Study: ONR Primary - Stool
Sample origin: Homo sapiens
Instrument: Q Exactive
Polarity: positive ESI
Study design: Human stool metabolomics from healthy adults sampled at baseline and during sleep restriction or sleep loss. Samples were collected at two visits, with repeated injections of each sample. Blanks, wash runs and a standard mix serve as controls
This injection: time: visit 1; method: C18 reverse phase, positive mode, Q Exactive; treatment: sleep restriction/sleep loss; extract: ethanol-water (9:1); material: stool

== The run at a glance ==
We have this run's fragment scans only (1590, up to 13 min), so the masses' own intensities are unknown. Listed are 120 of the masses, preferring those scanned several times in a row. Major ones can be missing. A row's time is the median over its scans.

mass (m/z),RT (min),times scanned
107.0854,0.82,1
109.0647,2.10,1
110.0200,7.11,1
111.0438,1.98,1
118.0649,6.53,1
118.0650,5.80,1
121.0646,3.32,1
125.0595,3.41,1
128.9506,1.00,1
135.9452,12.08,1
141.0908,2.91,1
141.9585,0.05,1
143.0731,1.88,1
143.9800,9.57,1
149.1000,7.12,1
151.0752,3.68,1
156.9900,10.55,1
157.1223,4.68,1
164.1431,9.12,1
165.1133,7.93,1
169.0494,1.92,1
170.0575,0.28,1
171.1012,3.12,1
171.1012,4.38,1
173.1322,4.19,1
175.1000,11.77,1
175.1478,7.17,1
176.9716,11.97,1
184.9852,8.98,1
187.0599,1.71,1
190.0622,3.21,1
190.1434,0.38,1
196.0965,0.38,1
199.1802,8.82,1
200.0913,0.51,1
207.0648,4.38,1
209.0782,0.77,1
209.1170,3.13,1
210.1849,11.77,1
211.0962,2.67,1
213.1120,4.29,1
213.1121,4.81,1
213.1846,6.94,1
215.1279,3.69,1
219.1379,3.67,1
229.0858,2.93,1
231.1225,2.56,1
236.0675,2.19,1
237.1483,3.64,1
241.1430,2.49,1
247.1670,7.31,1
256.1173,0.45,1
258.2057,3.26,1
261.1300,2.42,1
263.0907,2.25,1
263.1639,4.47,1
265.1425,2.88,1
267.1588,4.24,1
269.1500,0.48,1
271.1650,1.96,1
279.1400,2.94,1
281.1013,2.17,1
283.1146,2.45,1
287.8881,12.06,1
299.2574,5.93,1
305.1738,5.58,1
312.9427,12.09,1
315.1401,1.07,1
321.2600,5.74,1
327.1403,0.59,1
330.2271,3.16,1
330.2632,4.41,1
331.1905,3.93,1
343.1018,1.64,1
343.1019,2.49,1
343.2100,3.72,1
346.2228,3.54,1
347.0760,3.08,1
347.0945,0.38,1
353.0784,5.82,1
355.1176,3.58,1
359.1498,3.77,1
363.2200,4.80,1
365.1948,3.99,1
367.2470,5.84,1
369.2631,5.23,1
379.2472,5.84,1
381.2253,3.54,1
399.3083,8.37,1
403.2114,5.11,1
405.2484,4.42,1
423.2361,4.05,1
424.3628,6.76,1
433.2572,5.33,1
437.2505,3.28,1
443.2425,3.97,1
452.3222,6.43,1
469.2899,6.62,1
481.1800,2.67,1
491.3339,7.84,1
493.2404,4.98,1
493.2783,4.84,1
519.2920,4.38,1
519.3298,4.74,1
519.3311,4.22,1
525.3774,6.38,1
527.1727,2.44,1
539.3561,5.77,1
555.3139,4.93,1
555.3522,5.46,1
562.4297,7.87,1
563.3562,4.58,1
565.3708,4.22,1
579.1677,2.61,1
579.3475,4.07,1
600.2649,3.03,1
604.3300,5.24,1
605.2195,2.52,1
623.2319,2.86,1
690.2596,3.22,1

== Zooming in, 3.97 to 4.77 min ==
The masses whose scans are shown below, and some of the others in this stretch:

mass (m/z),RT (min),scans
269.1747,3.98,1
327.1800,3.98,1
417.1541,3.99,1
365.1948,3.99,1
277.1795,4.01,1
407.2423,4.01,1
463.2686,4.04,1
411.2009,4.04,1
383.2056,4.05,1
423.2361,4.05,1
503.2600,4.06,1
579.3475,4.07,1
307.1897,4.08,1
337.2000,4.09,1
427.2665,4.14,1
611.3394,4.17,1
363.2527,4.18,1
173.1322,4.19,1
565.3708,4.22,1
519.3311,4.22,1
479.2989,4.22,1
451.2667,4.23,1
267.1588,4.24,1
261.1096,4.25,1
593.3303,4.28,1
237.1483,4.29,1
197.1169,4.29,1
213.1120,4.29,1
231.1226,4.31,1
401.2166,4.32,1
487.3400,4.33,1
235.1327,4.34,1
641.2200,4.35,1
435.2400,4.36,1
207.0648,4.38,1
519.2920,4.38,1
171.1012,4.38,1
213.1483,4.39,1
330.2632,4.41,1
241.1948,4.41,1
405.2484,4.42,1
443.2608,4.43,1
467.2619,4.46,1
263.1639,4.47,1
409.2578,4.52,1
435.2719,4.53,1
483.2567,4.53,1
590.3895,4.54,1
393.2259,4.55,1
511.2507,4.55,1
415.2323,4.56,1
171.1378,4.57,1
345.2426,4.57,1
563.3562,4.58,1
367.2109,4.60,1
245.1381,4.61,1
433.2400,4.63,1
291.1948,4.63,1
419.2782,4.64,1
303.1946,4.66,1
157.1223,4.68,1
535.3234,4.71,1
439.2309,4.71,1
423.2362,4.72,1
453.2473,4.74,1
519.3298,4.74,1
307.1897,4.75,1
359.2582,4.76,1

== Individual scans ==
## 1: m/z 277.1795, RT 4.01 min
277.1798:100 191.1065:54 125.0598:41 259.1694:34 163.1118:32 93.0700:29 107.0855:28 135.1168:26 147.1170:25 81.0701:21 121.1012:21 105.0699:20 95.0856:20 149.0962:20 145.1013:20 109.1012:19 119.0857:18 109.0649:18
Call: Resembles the [M+H-2H2O]+ spectrum of Dihydroartemisinin (CC1CCC2C(C)C(O)OC3OC4(C)CCC1C32OO4, m/z 249.1485); the precursor differs by +C2H4. (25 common, 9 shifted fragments) That gives C17H25O3+. Treat the relationship as a lead only.
Assigned peaks: m/z 81.0701 C6H9+ (loss of C11H16O3) | m/z 93.0700 C7H9+ (loss of C10H16O3) | m/z 95.0856 C7H11+ (loss of C10H14O3) | m/z 105.0699 C8H9+ (loss of C9H16O3) | m/z 107.0855 C8H11+ (loss of C9H14O3) | m/z 109.0649 C7H9O+ (loss of C10H16O2) | m/z 109.1012 C8H13+ (loss of C9H12O3) | m/z 119.0857 C9H11+ (loss of C8H14O3) | m/z 125.0598 C7H9O2+ (loss of C10H16O) | m/z 135.1168 C10H15+ (loss of C7H10O3) | m/z 145.1013 C11H13+ (loss of C6H12O3) | m/z 147.1170 C11H15+ (loss of C6H10O3) | m/z 149.0962 C10H13O+ (loss of C7H12O2) | m/z 163.1118 C11H15O+ (loss of C6H10O2) | m/z 191.1065 C12H15O2+ (loss of C5H10O) | m/z 259.1694 C17H23O2+ (loss of H2O) | m/z 277.1798 C17H25O3+ precursor

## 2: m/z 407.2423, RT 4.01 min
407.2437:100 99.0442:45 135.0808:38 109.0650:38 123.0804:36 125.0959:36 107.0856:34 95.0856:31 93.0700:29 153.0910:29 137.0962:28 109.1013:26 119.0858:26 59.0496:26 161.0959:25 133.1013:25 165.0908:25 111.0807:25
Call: Formula only (level 4): C23H34O6, [M+H]+.
Assigned peaks: m/z 59.0496 C3H7O+ | m/z 93.0700 C7H9+ | m/z 95.0856 C7H11+ | m/z 99.0442 C5H7O2+ | m/z 107.0856 C8H11+ | m/z 109.0650 C7H9O+ | m/z 109.1013 C8H13+ | m/z 111.0807 C7H11O+ | m/z 119.0858 C9H11+ | m/z 125.0959 C8H13O+ | m/z 133.1013 C10H13+ | m/z 137.0962 C9H13O+ | m/z 153.0910 C9H13O2+ | m/z 161.0959 C11H13O+ | m/z 165.0908 C10H13O2+ | m/z 407.2437 C23H35O6+ precursor

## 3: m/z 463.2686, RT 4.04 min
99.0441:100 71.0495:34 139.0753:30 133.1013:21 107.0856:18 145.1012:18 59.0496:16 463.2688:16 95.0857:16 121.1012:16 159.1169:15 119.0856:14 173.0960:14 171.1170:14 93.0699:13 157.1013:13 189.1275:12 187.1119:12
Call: The ion is C26H39O7+. Confidence 1.00.
Assigned peaks: m/z 59.0496 C3H7O+ | m/z 71.0495 C4H7O+ | m/z 93.0699 C7H9+ | m/z 95.0857 C7H11+ | m/z 99.0441 C5H7O2+ | m/z 107.0856 C8H11+ | m/z 119.0856 C9H11+ | m/z 133.1013 C10H13+ | m/z 139.0753 C8H11O2+ | m/z 145.1012 C11H13+ | m/z 157.1013 C12H13+ | m/z 159.1169 C12H15+ | m/z 171.1170 C13H15+ | m/z 173.0960 C12H13O+ | m/z 187.1119 C13H15O+ | m/z 189.1275 C13H17O+ | m/z 463.2688 C26H39O7+ precursor

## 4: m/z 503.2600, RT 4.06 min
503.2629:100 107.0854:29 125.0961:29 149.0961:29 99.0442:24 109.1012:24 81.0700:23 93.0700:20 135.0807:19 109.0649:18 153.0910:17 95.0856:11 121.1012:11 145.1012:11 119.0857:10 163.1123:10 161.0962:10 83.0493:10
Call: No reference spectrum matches. Ranked ion formulas (unconfirmed): C23H39N2O10+ 0.32. Low-mass fragments fit 153.0910 C9H13O2+, 149.0961 C10H13O+, 145.1012 C11H13+, 125.0961 C8H13O+, 119.0857 C9H11+, 109.1012 C8H13+, 109.0649 C7H9O+, 107.0854 C8H11+, 99.0442 C5H7O2+, 95.0856 C7H11+, 93.0700 C7H9+, 83.0493 C5H7O+, 81.0700 C6H9+.

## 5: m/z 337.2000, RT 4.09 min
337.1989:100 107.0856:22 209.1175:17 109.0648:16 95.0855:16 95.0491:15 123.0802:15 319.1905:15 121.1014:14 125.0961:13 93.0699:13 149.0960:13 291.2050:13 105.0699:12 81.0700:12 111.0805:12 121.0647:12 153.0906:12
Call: Ion C19H29O5+, likely [M+H]+ of C19H28O5; structure open. Confidence 0.84.
Assigned peaks: m/z 81.0700 C6H9+ | m/z 93.0699 C7H9+ | m/z 95.0491 C6H7O+ | m/z 95.0855 C7H11+ | m/z 105.0699 C8H9+ | m/z 107.0856 C8H11+ | m/z 109.0648 C7H9O+ | m/z 111.0805 C7H11O+ | m/z 121.0647 C8H9O+ | m/z 125.0961 C8H13O+ | m/z 149.0960 C10H13O+ (loss of C9H16O4) | m/z 153.0906 C9H13O2+ (loss of C10H16O3) | m/z 209.1175 C12H17O3+ (loss of C7H12O2) | m/z 319.1905 C19H27O4+ (loss of H2O) | m/z 337.1989 C19H29O5+ precursor

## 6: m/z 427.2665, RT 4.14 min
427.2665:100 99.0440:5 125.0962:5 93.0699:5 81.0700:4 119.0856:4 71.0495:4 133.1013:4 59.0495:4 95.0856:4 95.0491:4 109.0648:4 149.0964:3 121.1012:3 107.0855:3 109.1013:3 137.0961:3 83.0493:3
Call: Ion formula probably C23H39O7+. Confidence 0.63.
Assigned peaks: m/z 59.0495 C3H7O+ | m/z 71.0495 C4H7O+ | m/z 81.0700 C6H9+ | m/z 83.0493 C5H7O+ | m/z 93.0699 C7H9+ | m/z 95.0491 C6H7O+ | m/z 95.0856 C7H11+ | m/z 99.0440 C5H7O2+ | m/z 107.0855 C8H11+ | m/z 109.0648 C7H9O+ | m/z 109.1013 C8H13+ | m/z 119.0856 C9H11+ | m/z 125.0962 C8H13O+ | m/z 133.1013 C10H13+ | m/z 137.0961 C9H13O+ | m/z 149.0964 C10H13O+ | m/z 427.2665 C23H39O7+ precursor

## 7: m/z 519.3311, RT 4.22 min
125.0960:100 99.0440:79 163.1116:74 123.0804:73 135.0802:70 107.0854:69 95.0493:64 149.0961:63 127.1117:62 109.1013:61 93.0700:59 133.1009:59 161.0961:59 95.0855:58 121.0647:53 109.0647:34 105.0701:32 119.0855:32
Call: The ion is C30H47O7+. Confidence 0.92.
Assigned peaks: m/z 93.0700 C7H9+ | m/z 95.0493 C6H7O+ | m/z 95.0855 C7H11+ | m/z 99.0440 C5H7O2+ | m/z 105.0701 C8H9+ | m/z 107.0854 C8H11+ | m/z 109.0647 C7H9O+ | m/z 109.1013 C8H13+ | m/z 119.0855 C9H11+ | m/z 121.0647 C8H9O+ | m/z 125.0960 C8H13O+ | m/z 127.1117 C8H15O+ | m/z 133.1009 C10H13+ | m/z 149.0961 C10H13O+ | m/z 161.0961 C11H13O+ | m/z 163.1116 C11H15O+

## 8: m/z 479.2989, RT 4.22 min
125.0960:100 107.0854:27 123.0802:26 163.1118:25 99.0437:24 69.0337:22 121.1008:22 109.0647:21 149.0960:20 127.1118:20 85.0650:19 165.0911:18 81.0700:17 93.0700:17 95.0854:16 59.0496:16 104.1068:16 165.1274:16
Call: The ion is C27H43O7+. Confidence 0.93.
Assigned peaks: m/z 59.0496 C3H7O+ | m/z 69.0337 C4H5O+ | m/z 81.0700 C6H9+ | m/z 85.0650 C5H9O+ | m/z 93.0700 C7H9+ | m/z 95.0854 C7H11+ | m/z 99.0437 C5H7O2+ | m/z 107.0854 C8H11+ | m/z 109.0647 C7H9O+ | m/z 125.0960 C8H13O+ | m/z 127.1118 C8H15O+ | m/z 149.0960 C10H13O+ | m/z 163.1118 C11H15O+ | m/z 165.0911 C10H13O2+ | m/z 165.1274 C11H17O+

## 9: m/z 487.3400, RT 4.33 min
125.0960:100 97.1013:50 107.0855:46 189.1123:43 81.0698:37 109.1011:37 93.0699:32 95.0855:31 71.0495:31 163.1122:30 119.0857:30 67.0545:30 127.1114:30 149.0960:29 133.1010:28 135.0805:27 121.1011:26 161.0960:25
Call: The ion is C30H47O5+. Confidence 0.99.
Assigned peaks: m/z 67.0545 C5H7+ | m/z 71.0495 C4H7O+ | m/z 81.0698 C6H9+ | m/z 93.0699 C7H9+ | m/z 95.0855 C7H11+ | m/z 97.1013 C7H13+ | m/z 107.0855 C8H11+ | m/z 109.1011 C8H13+ | m/z 119.0857 C9H11+ | m/z 125.0960 C8H13O+ | m/z 127.1114 C8H15O+ | m/z 133.1010 C10H13+ | m/z 149.0960 C10H13O+ | m/z 161.0960 C11H13O+ | m/z 163.1122 C11H15O+ | m/z 189.1123 C9H17O4+

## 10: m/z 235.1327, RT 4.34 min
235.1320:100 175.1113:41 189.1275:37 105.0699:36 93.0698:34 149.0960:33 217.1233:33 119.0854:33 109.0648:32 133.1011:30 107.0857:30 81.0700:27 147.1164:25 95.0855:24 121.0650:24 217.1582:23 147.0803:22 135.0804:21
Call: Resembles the [M+H]+ spectrum of Eremofortin B (CC(C)=C1CC2(C)C(=CC1=O)C1OC1C(O)C2C, m/z 249.1485); the precursor differs by -CH2. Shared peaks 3, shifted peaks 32. Formula C14H18O3, [M+H]+. Treat the relationship as a lead only.
Assigned peaks: m/z 81.0700 C6H9+ (loss of C8H10O3) | m/z 93.0698 C7H9+ (loss of C7H10O3) | m/z 95.0855 C7H11+ (loss of C7H8O3) | m/z 105.0699 C8H9+ (loss of C6H10O3) | m/z 107.0857 C8H11+ (loss of C6H8O3) | m/z 109.0648 C7H9O+ (loss of C7H10O2) | m/z 119.0854 C9H11+ (loss of C5H8O3) | m/z 121.0650 C8H9O+ (loss of C6H10O2) | m/z 133.1011 C10H13+ (loss of C4H6O3) | m/z 147.0803 C10H11O+ (loss of C4H8O2) | m/z 147.1164 C11H15+ (loss of C3H4O3) | m/z 149.0960 C10H13O+ (loss of C4H6O2) | m/z 175.1113 C12H15O+ (loss of C2H4O2) | m/z 189.1275 C13H17O+ (loss of CH2O2) | m/z 235.1320 C14H19O3+ precursor

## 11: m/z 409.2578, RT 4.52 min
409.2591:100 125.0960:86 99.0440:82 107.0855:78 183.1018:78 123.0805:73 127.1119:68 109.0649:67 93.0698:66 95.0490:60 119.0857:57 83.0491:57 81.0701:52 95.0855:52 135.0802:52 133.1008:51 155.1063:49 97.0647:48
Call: Level 4: C23H37O6+.
Assigned peaks: m/z 81.0701 C6H9+ | m/z 83.0491 C5H7O+ | m/z 93.0698 C7H9+ | m/z 95.0490 C6H7O+ | m/z 95.0855 C7H11+ | m/z 97.0647 C6H9O+ | m/z 99.0440 C5H7O2+ | m/z 107.0855 C8H11+ | m/z 109.0649 C7H9O+ | m/z 119.0857 C9H11+ | m/z 125.0960 C8H13O+ | m/z 127.1119 C8H15O+ | m/z 133.1008 C10H13+ | m/z 155.1063 C9H15O2+ | m/z 183.1018 C10H15O3+ | m/z 409.2591 C23H37O6+ precursor

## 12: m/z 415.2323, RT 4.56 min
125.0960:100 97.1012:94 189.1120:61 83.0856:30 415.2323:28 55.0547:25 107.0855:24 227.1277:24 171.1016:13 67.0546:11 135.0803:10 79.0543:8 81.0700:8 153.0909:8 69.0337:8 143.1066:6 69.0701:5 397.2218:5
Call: The ion is C21H35O8+. May be an in-source fragment. Confidence 0.94.
Assigned peaks: m/z 55.0547 C4H7+ | m/z 67.0546 C5H7+ | m/z 69.0337 C4H5O+ | m/z 69.0701 C5H9+ | m/z 79.0543 C6H7+ | m/z 81.0700 C6H9+ | m/z 83.0856 C6H11+ | m/z 97.1012 C7H13+ | m/z 107.0855 C8H11+ | m/z 125.0960 C8H13O+ | m/z 143.1066 C8H15O2+ | m/z 153.0909 C9H13O2+ | m/z 171.1016 C9H15O3+ | m/z 189.1120 C9H17O4+ | m/z 227.1277 C12H19O4+ (loss of C9H16O4) | m/z 397.2218 C21H33O7+ (loss of H2O) | m/z 415.2323 C21H35O8+ precursor

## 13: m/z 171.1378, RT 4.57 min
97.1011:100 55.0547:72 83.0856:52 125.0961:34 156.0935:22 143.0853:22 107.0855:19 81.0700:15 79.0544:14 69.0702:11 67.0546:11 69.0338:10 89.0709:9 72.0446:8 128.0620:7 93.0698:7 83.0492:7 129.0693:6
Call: The ion is C10H19O2+. Confidence 1.00.
Assigned peaks: m/z 55.0547 C4H7+ (loss of C6H12O2) | m/z 67.0546 C5H7+ (loss of C5H12O2) | m/z 69.0338 C4H5O+ (loss of C6H14O) | m/z 69.0702 C5H9+ (loss of C5H10O2) | m/z 79.0544 C6H7+ | m/z 81.0700 C6H9+ (loss of C4H10O2) | m/z 83.0492 C5H7O+ (loss of C5H12O) | m/z 83.0856 C6H11+ (loss of C4H8O2) | m/z 93.0698 C7H9+ | m/z 97.1011 C7H13+ (loss of C3H6O2) | m/z 107.0855 C8H11+ | m/z 125.0961 C8H13O+ (loss of C2H6O)

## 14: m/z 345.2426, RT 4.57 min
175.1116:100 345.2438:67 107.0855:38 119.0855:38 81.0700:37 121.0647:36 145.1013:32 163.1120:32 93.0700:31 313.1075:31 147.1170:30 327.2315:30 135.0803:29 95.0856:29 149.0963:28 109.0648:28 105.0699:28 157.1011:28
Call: The ion is C22H33O3+. Confidence 0.99.
Assigned peaks: m/z 81.0700 C6H9+ | m/z 93.0700 C7H9+ | m/z 95.0856 C7H11+ | m/z 105.0699 C8H9+ | m/z 107.0855 C8H11+ | m/z 109.0648 C7H9O+ | m/z 119.0855 C9H11+ | m/z 121.0647 C8H9O+ | m/z 145.1013 C11H13+ | m/z 147.1170 C11H15+ (loss of C11H18O3) | m/z 149.0963 C10H13O+ (loss of C12H20O2) | m/z 157.1011 C12H13+ (loss of C10H20O3) | m/z 163.1120 C11H15O+ (loss of C11H18O2) | m/z 175.1116 C12H15O+ (loss of C10H18O2) | m/z 327.2315 C22H31O2+ (loss of H2O) | m/z 345.2438 C22H33O3+ precursor

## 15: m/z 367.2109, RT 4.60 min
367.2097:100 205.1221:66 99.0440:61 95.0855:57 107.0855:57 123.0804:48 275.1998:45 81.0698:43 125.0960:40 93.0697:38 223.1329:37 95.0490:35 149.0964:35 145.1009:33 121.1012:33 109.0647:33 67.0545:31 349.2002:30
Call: Ion formula probably C20H31O6+. Confidence 0.67.
Assigned peaks: m/z 67.0545 C5H7+ | m/z 81.0698 C6H9+ | m/z 93.0697 C7H9+ | m/z 95.0490 C6H7O+ | m/z 95.0855 C7H11+ | m/z 99.0440 C5H7O2+ | m/z 107.0855 C8H11+ | m/z 109.0647 C7H9O+ | m/z 125.0960 C8H13O+ | m/z 145.1009 C11H13+ | m/z 149.0964 C10H13O+ | m/z 205.1221 C13H17O2+ (loss of C7H14O4) | m/z 223.1329 C13H19O3+ (loss of C7H12O3) | m/z 275.1998 C18H27O2+ (loss of C2H4O4) | m/z 349.2002 C20H29O5+ (loss of H2O) | m/z 367.2097 C20H31O6+ precursor

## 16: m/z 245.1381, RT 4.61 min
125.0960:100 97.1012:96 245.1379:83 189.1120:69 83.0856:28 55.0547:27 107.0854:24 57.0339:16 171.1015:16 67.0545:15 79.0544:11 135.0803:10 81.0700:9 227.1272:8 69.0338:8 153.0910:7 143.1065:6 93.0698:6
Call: The ion is C12H21O5+. May be an in-source fragment. Confidence 1.00.
Assigned peaks: m/z 55.0547 C4H7+ (loss of C8H14O5) | m/z 57.0339 C3H5O+ (loss of C9H16O4) | m/z 67.0545 C5H7+ (loss of C7H14O5) | m/z 69.0338 C4H5O+ (loss of C8H16O4) | m/z 79.0544 C6H7+ (loss of C6H14O5) | m/z 81.0700 C6H9+ (loss of C6H12O5) | m/z 83.0856 C6H11+ (loss of C6H10O5) | m/z 93.0698 C7H9+ (loss of C5H12O5) | m/z 97.1012 C7H13+ (loss of C5H8O5) | m/z 107.0854 C8H11+ (loss of C4H10O5) | m/z 125.0960 C8H13O+ (loss of C4H8O4) | m/z 143.1065 C8H15O2+ (loss of C4H6O3) | m/z 153.0910 C9H13O2+ (loss of C3H8O3) | m/z 171.1015 C9H15O3+ (loss of C3H6O2) | m/z 189.1120 C9H17O4+ (loss of C3H4O) | m/z 227.1272 C12H19O4+ (loss of H2O) | m/z 245.1379 C12H21O5+ precursor

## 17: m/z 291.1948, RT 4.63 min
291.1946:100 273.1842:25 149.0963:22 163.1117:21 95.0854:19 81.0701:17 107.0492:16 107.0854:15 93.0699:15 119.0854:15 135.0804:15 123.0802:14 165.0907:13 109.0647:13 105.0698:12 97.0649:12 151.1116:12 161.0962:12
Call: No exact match. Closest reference: FA 18:4;O ([M+H-H2O]+ 275.2006), shifted by +15.9949 (+O). (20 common, 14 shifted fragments) That gives C18H27O3+. Treat the relationship as a lead only.
Assigned peaks: m/z 81.0701 C6H9+ | m/z 93.0699 C7H9+ (loss of C11H18O3) | m/z 95.0854 C7H11+ (loss of C11H16O3) | m/z 97.0649 C6H9O+ (loss of C12H18O2) | m/z 105.0698 C8H9+ (loss of C10H18O3) | m/z 107.0492 C7H7O+ (loss of C11H20O2) | m/z 107.0854 C8H11+ (loss of C10H16O3) | m/z 109.0647 C7H9O+ (loss of C11H18O2) | m/z 119.0854 C9H11+ (loss of C9H16O3) | m/z 149.0963 C10H13O+ (loss of C8H14O2) | m/z 151.1116 C10H15O+ (loss of C8H12O2) | m/z 161.0962 C11H13O+ (loss of C7H14O2) | m/z 163.1117 C11H15O+ (loss of C7H12O2) | m/z 165.0907 C10H13O2+ (loss of C8H14O) | m/z 273.1842 C18H25O2+ (loss of H2O) | m/z 291.1946 C18H27O3+ precursor

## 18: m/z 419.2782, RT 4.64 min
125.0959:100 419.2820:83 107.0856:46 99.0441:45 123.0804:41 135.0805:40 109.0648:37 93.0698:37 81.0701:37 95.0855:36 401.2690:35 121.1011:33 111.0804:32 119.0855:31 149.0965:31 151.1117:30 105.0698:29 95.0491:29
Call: Level 4: C25H39O5+.
Assigned peaks: m/z 81.0701 C6H9+ | m/z 93.0698 C7H9+ | m/z 95.0491 C6H7O+ | m/z 95.0855 C7H11+ | m/z 99.0441 C5H7O2+ | m/z 105.0698 C8H9+ | m/z 107.0856 C8H11+ | m/z 109.0648 C7H9O+ | m/z 111.0804 C7H11O+ | m/z 119.0855 C9H11+ | m/z 125.0959 C8H13O+ | m/z 149.0965 C10H13O+ | m/z 151.1117 C10H15O+ | m/z 401.2690 C25H37O4+ (loss of H2O) | m/z 419.2820 C25H39O5+ precursor

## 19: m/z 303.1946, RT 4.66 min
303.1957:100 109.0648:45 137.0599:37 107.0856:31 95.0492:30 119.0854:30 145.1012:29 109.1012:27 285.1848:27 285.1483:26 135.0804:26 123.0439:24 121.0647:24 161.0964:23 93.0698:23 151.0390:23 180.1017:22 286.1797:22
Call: The ion is C19H27O3+. Confidence 0.99.
Assigned peaks: m/z 93.0698 C7H9+ | m/z 95.0492 C6H7O+ | m/z 107.0856 C8H11+ (loss of C11H16O3) | m/z 109.0648 C7H9O+ (loss of C12H18O2) | m/z 109.1012 C8H13+ (loss of C11H14O3) | m/z 119.0854 C9H11+ (loss of C10H16O3) | m/z 121.0647 C8H9O+ (loss of C11H18O2) | m/z 123.0439 C7H7O2+ (loss of C12H20O) | m/z 137.0599 C8H9O2+ (loss of C11H18O) | m/z 145.1012 C11H13+ (loss of C8H14O3) | m/z 151.0390 C8H7O3+ (loss of C11H20) | m/z 161.0964 C11H13O+ (loss of C8H14O2) | m/z 285.1848 C19H25O2+ (loss of H2O) | m/z 303.1957 C19H27O3+ precursor

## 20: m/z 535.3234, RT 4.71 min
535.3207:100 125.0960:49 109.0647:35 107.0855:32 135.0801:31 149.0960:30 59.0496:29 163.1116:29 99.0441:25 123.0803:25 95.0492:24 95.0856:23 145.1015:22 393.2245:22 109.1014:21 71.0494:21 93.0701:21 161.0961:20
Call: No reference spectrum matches. Ranked ion formulas (unconfirmed): C28H48NaO8+ 0.29. Low-mass fragments fit 163.1116 C11H15O+, 149.0960 C10H13O+, 145.1015 C11H13+, 125.0960 C8H13O+, 109.1014 C8H13+, 109.0647 C7H9O+, 107.0855 C8H11+, 99.0441 C5H7O2+, 95.0856 C7H11+, 95.0492 C6H7O+, 93.0701 C7H9+, 71.0494 C4H7O+, 59.0496 C3H7O+.

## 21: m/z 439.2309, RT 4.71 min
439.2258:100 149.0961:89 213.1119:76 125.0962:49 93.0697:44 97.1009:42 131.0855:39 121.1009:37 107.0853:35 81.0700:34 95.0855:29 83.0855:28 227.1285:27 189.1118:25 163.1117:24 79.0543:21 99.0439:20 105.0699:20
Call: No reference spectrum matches. Ranked ion formulas (unconfirmed): C23H35O8+ 0.20. Low-mass fragments fit 163.1117 C11H15O+, 149.0961 C10H13O+, 131.0855 C10H11+, 125.0962 C8H13O+, 107.0853 C8H11+, 105.0699 C8H9+, 99.0439 C5H7O2+, 97.1009 C7H13+, 95.0855 C7H11+, 93.0697 C7H9+, 83.0855 C6H11+, 81.0700 C6H9+, 79.0543 C6H7+.

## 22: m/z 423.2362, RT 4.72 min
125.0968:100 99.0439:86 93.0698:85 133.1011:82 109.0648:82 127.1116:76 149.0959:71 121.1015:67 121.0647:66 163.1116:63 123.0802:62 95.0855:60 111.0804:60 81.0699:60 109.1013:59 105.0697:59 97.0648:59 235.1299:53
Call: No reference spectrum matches. Formula: undetermined. Low-mass fragments fit 163.1116 C11H15O+, 149.0959 C10H13O+, 133.1011 C10H13+, 127.1116 C8H15O+, 121.0647 C8H9O+, 111.0804 C7H11O+, 109.1013 C8H13+, 109.0648 C7H9O+, 105.0697 C8H9+, 99.0439 C5H7O2+, 97.0648 C6H9O+, 95.0855 C7H11+, 93.0698 C7H9+, 81.0699 C6H9+.

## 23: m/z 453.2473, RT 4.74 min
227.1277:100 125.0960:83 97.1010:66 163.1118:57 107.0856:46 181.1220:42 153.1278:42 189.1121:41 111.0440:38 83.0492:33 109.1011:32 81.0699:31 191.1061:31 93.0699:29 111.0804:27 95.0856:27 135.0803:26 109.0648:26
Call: Possibly a dimer of the ion at 227.1277. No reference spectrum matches. Ranked ion formulas (unconfirmed): C24H37O8+ 0.87. Under C24H37O8+: assigned product ions: 227.1277 C12H19O4+, 191.1061 C12H15O2+, 189.1121 C9H17O4+, 181.1220 C11H17O2+, 163.1118 C11H15O+, 153.1278 C10H17O+, 125.0960 C8H13O+, 111.0804 C7H11O+, 111.0440 C6H7O2+, 109.1011 C8H13+, 109.0648 C7H9O+, 107.0856 C8H11+, 97.1010 C7H13+, 95.0856 C7H11+, 93.0699 C7H9+, 83.0492 C5H7O+, 81.0699 C6H9+.

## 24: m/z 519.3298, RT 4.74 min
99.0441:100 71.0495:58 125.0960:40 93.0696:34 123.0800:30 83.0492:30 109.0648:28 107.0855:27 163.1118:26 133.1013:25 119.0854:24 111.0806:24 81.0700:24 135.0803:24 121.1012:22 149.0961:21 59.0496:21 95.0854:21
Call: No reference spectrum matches. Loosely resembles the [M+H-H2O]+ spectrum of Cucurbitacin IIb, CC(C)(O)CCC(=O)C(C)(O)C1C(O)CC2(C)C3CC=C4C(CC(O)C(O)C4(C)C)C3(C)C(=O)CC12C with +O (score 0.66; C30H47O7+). Ranked ion formulas (unconfirmed): C30H47O7+ 0.43. Low-mass fragments fit 163.1118 C11H15O+, 149.0961 C10H13O+, 133.1013 C10H13+, 125.0960 C8H13O+, 119.0854 C9H11+, 111.0806 C7H11O+, 109.0648 C7H9O+, 107.0855 C8H11+, 99.0441 C5H7O2+, 95.0854 C7H11+, 93.0696 C7H9+, 83.0492 C5H7O+, 81.0700 C6H9+, 71.0495 C4H7O+, 59.0496 C3H7O+.

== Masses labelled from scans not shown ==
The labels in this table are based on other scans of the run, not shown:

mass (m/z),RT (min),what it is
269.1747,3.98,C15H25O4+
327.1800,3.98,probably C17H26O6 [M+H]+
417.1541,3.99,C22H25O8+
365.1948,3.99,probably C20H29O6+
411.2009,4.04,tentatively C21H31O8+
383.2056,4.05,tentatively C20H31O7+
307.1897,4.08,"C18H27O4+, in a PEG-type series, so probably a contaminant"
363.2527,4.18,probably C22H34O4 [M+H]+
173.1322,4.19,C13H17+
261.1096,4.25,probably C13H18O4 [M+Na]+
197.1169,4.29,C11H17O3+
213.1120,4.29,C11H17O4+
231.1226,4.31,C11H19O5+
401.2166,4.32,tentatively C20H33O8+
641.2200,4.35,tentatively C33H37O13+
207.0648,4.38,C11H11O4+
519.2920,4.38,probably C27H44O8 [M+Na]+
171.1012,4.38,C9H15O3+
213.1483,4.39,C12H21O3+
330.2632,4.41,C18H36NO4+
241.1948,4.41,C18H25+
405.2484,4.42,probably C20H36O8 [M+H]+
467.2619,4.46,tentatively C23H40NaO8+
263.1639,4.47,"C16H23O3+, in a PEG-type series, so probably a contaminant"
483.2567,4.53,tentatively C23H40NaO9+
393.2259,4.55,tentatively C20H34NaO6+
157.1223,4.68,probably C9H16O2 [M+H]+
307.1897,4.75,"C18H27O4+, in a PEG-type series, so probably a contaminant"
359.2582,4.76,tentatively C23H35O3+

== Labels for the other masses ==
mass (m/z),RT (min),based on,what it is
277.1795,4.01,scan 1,C17H25O3+
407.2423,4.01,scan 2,probably C23H34O6 [M+H]+
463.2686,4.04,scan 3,C26H39O7+
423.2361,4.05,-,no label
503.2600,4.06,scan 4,no label
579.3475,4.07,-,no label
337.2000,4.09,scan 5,probably C19H28O5 [M+H]+
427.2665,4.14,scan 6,tentatively C23H39O7+
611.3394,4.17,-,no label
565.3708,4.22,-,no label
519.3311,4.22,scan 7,C30H47O7+
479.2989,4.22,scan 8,C27H43O7+
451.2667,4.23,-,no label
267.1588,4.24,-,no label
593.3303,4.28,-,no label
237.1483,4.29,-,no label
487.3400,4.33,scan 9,C30H47O5+
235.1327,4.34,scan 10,probably C14H18O3 [M+H]+
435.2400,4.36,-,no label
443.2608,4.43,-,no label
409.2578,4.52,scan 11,C23H37O6+
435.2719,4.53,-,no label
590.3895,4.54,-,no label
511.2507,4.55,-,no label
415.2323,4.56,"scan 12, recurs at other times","C21H35O8+ (perhaps background, or a peak's tail)"
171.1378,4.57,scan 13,C10H19O2+
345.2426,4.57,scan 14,C22H33O3+
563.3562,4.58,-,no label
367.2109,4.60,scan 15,tentatively C20H31O6+
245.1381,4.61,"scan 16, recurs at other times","C12H21O5+ (perhaps background, or a peak's tail)"
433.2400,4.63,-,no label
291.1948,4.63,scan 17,C18H27O3+
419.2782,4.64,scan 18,C25H39O5+
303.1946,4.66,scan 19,C19H27O3+
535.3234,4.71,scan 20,no label
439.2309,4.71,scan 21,no label
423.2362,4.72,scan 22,no label
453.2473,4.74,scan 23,no label
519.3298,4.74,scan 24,no label